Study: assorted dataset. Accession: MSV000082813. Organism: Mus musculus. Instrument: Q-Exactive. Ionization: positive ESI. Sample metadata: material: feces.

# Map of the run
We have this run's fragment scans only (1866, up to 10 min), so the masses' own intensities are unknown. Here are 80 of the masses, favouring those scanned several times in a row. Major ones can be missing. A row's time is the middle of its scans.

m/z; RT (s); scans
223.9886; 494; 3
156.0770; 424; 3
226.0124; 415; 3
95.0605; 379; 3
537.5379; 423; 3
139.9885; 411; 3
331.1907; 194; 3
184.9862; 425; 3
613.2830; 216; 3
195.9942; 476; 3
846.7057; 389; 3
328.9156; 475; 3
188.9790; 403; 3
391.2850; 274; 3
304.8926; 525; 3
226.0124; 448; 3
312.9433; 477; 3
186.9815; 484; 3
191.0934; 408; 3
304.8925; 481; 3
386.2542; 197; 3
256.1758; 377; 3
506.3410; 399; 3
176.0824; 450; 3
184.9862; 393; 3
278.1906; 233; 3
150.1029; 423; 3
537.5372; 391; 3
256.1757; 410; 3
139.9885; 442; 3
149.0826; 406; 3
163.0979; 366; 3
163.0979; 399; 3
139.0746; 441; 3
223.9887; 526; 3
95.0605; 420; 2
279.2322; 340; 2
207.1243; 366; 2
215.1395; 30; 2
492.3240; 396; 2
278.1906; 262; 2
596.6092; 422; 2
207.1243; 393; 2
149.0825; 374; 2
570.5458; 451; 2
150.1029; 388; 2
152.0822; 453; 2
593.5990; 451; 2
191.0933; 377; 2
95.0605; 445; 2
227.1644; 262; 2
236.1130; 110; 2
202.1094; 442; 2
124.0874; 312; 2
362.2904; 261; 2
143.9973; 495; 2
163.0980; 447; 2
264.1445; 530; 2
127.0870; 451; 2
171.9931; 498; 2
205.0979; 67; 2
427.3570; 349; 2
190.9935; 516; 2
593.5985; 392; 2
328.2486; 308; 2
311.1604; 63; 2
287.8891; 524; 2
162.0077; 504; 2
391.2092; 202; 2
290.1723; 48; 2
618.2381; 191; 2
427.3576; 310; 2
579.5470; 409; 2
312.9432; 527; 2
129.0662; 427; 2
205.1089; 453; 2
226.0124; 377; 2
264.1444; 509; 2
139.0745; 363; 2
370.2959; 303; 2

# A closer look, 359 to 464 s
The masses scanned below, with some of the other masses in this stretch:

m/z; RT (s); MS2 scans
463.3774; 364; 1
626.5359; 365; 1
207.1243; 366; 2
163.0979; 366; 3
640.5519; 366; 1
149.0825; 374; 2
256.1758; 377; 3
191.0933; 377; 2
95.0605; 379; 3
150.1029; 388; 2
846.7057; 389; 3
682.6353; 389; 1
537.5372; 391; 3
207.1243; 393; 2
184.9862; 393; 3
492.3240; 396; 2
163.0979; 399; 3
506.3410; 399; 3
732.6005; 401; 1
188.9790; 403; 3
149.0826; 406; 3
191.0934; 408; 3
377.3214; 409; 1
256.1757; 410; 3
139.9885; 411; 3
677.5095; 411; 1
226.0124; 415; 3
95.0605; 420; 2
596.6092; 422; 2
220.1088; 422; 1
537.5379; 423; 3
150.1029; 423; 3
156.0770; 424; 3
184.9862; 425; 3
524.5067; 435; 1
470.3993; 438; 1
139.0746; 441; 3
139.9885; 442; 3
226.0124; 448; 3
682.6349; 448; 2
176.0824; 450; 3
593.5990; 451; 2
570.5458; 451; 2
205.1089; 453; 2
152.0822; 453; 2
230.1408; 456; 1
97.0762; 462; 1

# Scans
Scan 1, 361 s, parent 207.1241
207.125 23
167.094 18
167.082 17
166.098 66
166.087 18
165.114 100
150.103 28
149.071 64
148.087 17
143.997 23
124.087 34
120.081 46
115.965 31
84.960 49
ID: Best ion formula, uncertain: C10H15N4O+.
Peaks: m/z 120.081 C8H10N+; m/z 124.087 C6H10N3+; m/z 148.087 C8H10N3+; m/z 149.071 C8H9N2O+; m/z 150.103 C8H12N3+; m/z 165.114 C8H13N4+; m/z 166.098 C8H12N3O+; m/z 167.094 C7H11N4O+; m/z 207.125 C10H15N4O+ (precursor)

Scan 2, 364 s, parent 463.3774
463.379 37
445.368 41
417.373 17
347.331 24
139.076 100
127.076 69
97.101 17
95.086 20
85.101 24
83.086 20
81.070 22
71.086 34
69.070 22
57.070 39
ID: The ion is C29H51O4+.
Peaks: m/z 57.070 C4H9+; m/z 69.070 C5H9+; m/z 71.086 C5H11+; m/z 81.070 C6H9+; m/z 83.086 C6H11+; m/z 85.101 C6H13+; m/z 95.086 C7H11+; m/z 97.101 C7H13+; m/z 127.076 C7H11O2+; m/z 139.076 C8H11O2+; m/z 347.331 C24H43O+; m/z 417.373 C28H49O2+; m/z 445.368 C29H49O3+; m/z 463.379 C29H51O4+ (precursor)

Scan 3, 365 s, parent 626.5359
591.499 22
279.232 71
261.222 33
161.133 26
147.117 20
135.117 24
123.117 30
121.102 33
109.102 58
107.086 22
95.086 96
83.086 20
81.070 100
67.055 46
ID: C37H72NO6+; most likely C37H68O6 as [M+NH4]+. No structure assigned.
Candidates for C37H68O6 [M+NH4]+, with the chance of each: CCCCCCC(O)CC=CCCCCCCCC(=O)OCOC(=O)CCCCCCCC=CCC(O)CCCCCC 9%; CCCCCC=CCC(O)CCCCCCCCC(=O)OCOC(=O)CCCCCCCCC(O)CC=CCCCCC 5%; not listed 86%
Peaks: m/z 67.055 C5H7+; m/z 81.070 C6H9+; m/z 83.086 C6H11+; m/z 95.086 C7H11+; m/z 107.086 C8H11+; m/z 109.102 C8H13+; m/z 121.102 C9H13+; m/z 123.117 C9H15+; m/z 135.117 C10H15+; m/z 147.117 C11H15+; m/z 161.133 C12H17+; m/z 261.222 C18H29O+; m/z 279.232 C18H31O2+; m/z 591.499 C37H67O5+

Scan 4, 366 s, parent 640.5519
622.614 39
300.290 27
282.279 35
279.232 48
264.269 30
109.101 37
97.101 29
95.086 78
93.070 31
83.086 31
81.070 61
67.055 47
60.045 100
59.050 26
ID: Candidate ion formulas, none certain: C38H74NO6+, score 0.89. If C38H74NO6+: assigned ions: 300.290 C18H38NO2+, 282.279 C18H36NO+, 279.232 C18H31O2+, 264.269 C18H34N+, 109.101 C8H13+, 97.101 C7H13+, 95.086 C7H11+, 93.070 C7H9+, 83.086 C6H11+, 81.070 C6H9+, 67.055 C5H7+, 59.050 C3H7O+. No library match.

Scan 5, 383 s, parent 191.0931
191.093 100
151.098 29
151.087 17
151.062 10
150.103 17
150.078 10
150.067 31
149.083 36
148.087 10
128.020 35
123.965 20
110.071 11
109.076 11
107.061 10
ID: The ion is C9H11N4O+. Another ion of the same compound would help confirm this.
Peaks: m/z 107.061 C6H7N2+; m/z 109.076 C6H9N2+; m/z 110.071 C5H8N3+; m/z 148.087 C8H10N3+; m/z 149.083 C7H9N4+; m/z 150.067 C7H8N3O+; m/z 151.062 C6H7N4O+; m/z 151.087 C8H11N2O+; m/z 191.093 C9H11N4O+ (precursor)

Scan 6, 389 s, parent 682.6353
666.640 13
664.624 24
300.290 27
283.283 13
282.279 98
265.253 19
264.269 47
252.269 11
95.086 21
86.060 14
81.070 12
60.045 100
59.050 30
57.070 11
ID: The ion is C42H84NO5+.
Peaks: m/z 57.070 C4H9+; m/z 59.050 C3H7O+; m/z 60.045 C2H6NO+; m/z 81.070 C6H9+; m/z 86.060 C4H8NO+; m/z 95.086 C7H11+; m/z 252.269 C17H34N+; m/z 264.269 C18H34N+; m/z 265.253 C18H33O+; m/z 282.279 C18H36NO+; m/z 300.290 C18H38NO2+; m/z 664.624 C42H82NO4+

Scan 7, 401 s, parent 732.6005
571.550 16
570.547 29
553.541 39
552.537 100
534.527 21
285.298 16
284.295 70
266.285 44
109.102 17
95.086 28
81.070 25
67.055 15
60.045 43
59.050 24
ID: Lipid HexCer 35:0;O3 (C41H81NO9, [M+H]+); chains and positions are not fixed.
Peaks: m/z 59.050 C3H7O+; m/z 60.045 C2H6NO+; m/z 67.055 C5H7+; m/z 81.070 C6H9+; m/z 95.086 C7H11+; m/z 109.102 C8H13+; m/z 266.285 C18H36N+; m/z 284.295 C18H38NO+; m/z 534.527 C35H68NO2+; m/z 552.537 C35H70NO3+; m/z 570.547 C35H72NO4+

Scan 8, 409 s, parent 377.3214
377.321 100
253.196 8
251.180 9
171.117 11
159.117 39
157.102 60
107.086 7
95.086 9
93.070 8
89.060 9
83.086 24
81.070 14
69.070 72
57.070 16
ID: The ion is C28H41+.
Candidates for C28H44O2 [M+H-2H2O]+, with the chance of each: CC1=C(C=CC2=CCCC3(C)C2CCC3C(C)C=CC(C)C(C)C)CC(O)CC1O 6%; CC(C)C(C)C=CC(C)C1CCC2C3=C(CCC21C)C1(C)CCC(O)CC1(O)C=C3 (in silico) 5%; not listed 89%
Peaks: m/z 57.070 C4H9+; m/z 69.070 C5H9+; m/z 81.070 C6H9+; m/z 83.086 C6H11+; m/z 93.070 C7H9+; m/z 95.086 C7H11+; m/z 107.086 C8H11+; m/z 157.102 C12H13+; m/z 159.117 C12H15+; m/z 171.117 C13H15+; m/z 251.180 C19H23+; m/z 253.196 C19H25+; m/z 377.321 C28H41+ (precursor)

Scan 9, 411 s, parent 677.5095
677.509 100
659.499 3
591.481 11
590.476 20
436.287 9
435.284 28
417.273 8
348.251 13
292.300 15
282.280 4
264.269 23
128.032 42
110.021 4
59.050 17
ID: C37H70N2NaO7+; most likely C37H70N2O7 as [M+Na]+. No structure assigned.
Peaks: m/z 59.050 C3H7O+; m/z 110.021 C3H5NNaO2+; m/z 128.032 C3H7NNaO3+; m/z 264.269 C18H34N+; m/z 282.280 C18H36NO+; m/z 292.300 C20H38N+; m/z 348.251 C19H35NNaO3+; m/z 417.273 C22H38N2NaO4+; m/z 435.284 C22H40N2NaO5+; m/z 590.476 C34H65NNaO5+; m/z 659.499 C37H68N2NaO6+; m/z 677.509 C37H70N2NaO7+ (precursor)

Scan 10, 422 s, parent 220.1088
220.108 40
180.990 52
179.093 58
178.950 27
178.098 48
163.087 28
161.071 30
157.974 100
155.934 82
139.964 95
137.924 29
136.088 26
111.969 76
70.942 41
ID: Precursor loses C2H2O to 178.098. Small ions: 136.088 C7H10N3+. No formula scored well. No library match.

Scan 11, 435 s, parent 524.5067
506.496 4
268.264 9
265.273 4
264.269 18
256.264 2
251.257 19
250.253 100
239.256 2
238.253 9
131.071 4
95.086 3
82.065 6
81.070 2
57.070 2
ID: C33H66NO3+; most likely C33H65NO3 as [M+H]+. No structure assigned. Class: Sphingolipids.
Peaks: m/z 82.065 C5H8N+; m/z 131.071 C6H11O3+; m/z 238.253 C16H32N+; m/z 250.253 C17H32N+; m/z 264.269 C18H34N+; m/z 268.264 C17H34NO+; m/z 506.496 C33H64NO2+

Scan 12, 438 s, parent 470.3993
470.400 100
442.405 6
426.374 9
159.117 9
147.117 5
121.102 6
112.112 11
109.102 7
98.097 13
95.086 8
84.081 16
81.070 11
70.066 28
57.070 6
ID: Best ion formula, uncertain: C31H52NO2+.
Peaks: m/z 57.070 C4H9+; m/z 70.066 C4H8N+; m/z 81.070 C6H9+; m/z 84.081 C5H10N+; m/z 95.086 C7H11+; m/z 98.097 C6H12N+; m/z 109.102 C8H13+; m/z 112.112 C7H14N+; m/z 121.102 C9H13+; m/z 147.117 C11H15+; m/z 159.117 C12H15+; m/z 426.374 C29H48NO+; m/z 442.405 C30H52NO+; m/z 470.400 C31H52NO2+ (precursor)

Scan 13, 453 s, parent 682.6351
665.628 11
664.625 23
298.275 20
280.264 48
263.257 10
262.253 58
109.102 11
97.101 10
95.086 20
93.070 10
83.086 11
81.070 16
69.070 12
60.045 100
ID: C42H84NO5+; most likely C42H83NO5 as [M+H]+. No structure assigned.
Peaks: m/z 60.045 C2H6NO+; m/z 69.070 C5H9+; m/z 81.070 C6H9+; m/z 83.086 C6H11+; m/z 93.070 C7H9+; m/z 95.086 C7H11+; m/z 97.101 C7H13+; m/z 109.102 C8H13+; m/z 262.253 C18H32N+; m/z 280.264 C18H34NO+; m/z 298.275 C18H36NO2+; m/z 664.625 C42H82NO4+

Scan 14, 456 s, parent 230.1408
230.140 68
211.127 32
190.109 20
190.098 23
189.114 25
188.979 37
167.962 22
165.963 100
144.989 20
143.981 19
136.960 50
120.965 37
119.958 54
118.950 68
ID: No formula scored well. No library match.

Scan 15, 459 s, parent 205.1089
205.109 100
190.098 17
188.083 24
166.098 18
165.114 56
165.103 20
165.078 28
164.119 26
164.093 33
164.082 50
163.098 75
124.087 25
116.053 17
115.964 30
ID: The ion is best explained as C10H13N4O+.
Peaks: m/z 124.087 C6H10N3+; m/z 163.098 C8H11N4+; m/z 164.082 C8H10N3O+; m/z 165.078 C7H9N4O+; m/z 165.103 C9H13N2O+; m/z 166.098 C8H12N3O+; m/z 188.083 C10H10N3O+; m/z 205.109 C10H13N4O+ (precursor)

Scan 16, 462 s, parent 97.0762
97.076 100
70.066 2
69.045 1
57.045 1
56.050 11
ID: The ion is C5H9N2+. Class: Azoles.
Peaks: m/z 56.050 C3H6N+; m/z 57.045 C2H5N2+; m/z 69.045 C3H5N2+; m/z 70.066 C4H8N+; m/z 97.076 C5H9N2+ (precursor)

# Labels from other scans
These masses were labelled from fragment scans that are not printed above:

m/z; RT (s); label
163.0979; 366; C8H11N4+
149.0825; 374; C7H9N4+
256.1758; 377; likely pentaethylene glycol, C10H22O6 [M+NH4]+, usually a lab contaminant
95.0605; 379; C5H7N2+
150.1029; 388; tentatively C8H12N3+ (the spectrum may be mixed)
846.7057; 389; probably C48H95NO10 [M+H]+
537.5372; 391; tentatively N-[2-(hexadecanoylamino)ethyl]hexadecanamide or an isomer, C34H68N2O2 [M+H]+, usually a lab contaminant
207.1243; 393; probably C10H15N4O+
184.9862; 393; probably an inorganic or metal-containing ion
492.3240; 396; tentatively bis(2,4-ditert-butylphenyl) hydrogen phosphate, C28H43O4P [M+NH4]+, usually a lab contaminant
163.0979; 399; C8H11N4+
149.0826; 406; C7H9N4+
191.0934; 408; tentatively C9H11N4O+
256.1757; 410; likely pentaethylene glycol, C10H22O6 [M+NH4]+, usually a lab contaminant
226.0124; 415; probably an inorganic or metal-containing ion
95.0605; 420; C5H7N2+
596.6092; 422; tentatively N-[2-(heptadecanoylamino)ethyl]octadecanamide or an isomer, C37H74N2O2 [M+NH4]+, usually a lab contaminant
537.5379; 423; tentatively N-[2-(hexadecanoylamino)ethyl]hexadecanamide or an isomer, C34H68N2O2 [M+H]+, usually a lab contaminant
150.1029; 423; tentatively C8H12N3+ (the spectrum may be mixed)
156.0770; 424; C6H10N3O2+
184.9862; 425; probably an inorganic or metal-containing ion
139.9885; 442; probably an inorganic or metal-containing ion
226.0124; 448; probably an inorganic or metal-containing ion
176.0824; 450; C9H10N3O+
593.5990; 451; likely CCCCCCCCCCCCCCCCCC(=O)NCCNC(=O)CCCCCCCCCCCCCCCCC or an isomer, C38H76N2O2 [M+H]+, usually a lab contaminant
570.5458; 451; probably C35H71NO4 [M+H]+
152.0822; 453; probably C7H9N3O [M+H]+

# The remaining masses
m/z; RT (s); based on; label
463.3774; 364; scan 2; C29H51O4+
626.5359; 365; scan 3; probably C37H68O6 [M+NH4]+
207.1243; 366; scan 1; tentatively C10H15N4O+
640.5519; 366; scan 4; unlabelled
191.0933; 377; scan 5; probably C9H11N4O+
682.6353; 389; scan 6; C42H84NO5+
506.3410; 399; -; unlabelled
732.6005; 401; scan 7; HexCer 35:0;O3, C41H81NO9 [M+H]+
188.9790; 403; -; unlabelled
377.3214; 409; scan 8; C28H41+
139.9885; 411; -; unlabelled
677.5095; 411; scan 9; probably C37H70N2O7 [M+Na]+
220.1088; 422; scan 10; unlabelled
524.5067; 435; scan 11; probably C33H65NO3 [M+H]+
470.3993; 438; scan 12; tentatively C31H52NO2+
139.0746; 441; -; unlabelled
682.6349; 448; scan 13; probably C42H83NO5 [M+H]+
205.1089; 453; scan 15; C10H13N4O+
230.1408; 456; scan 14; unlabelled
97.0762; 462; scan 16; C5H9N2+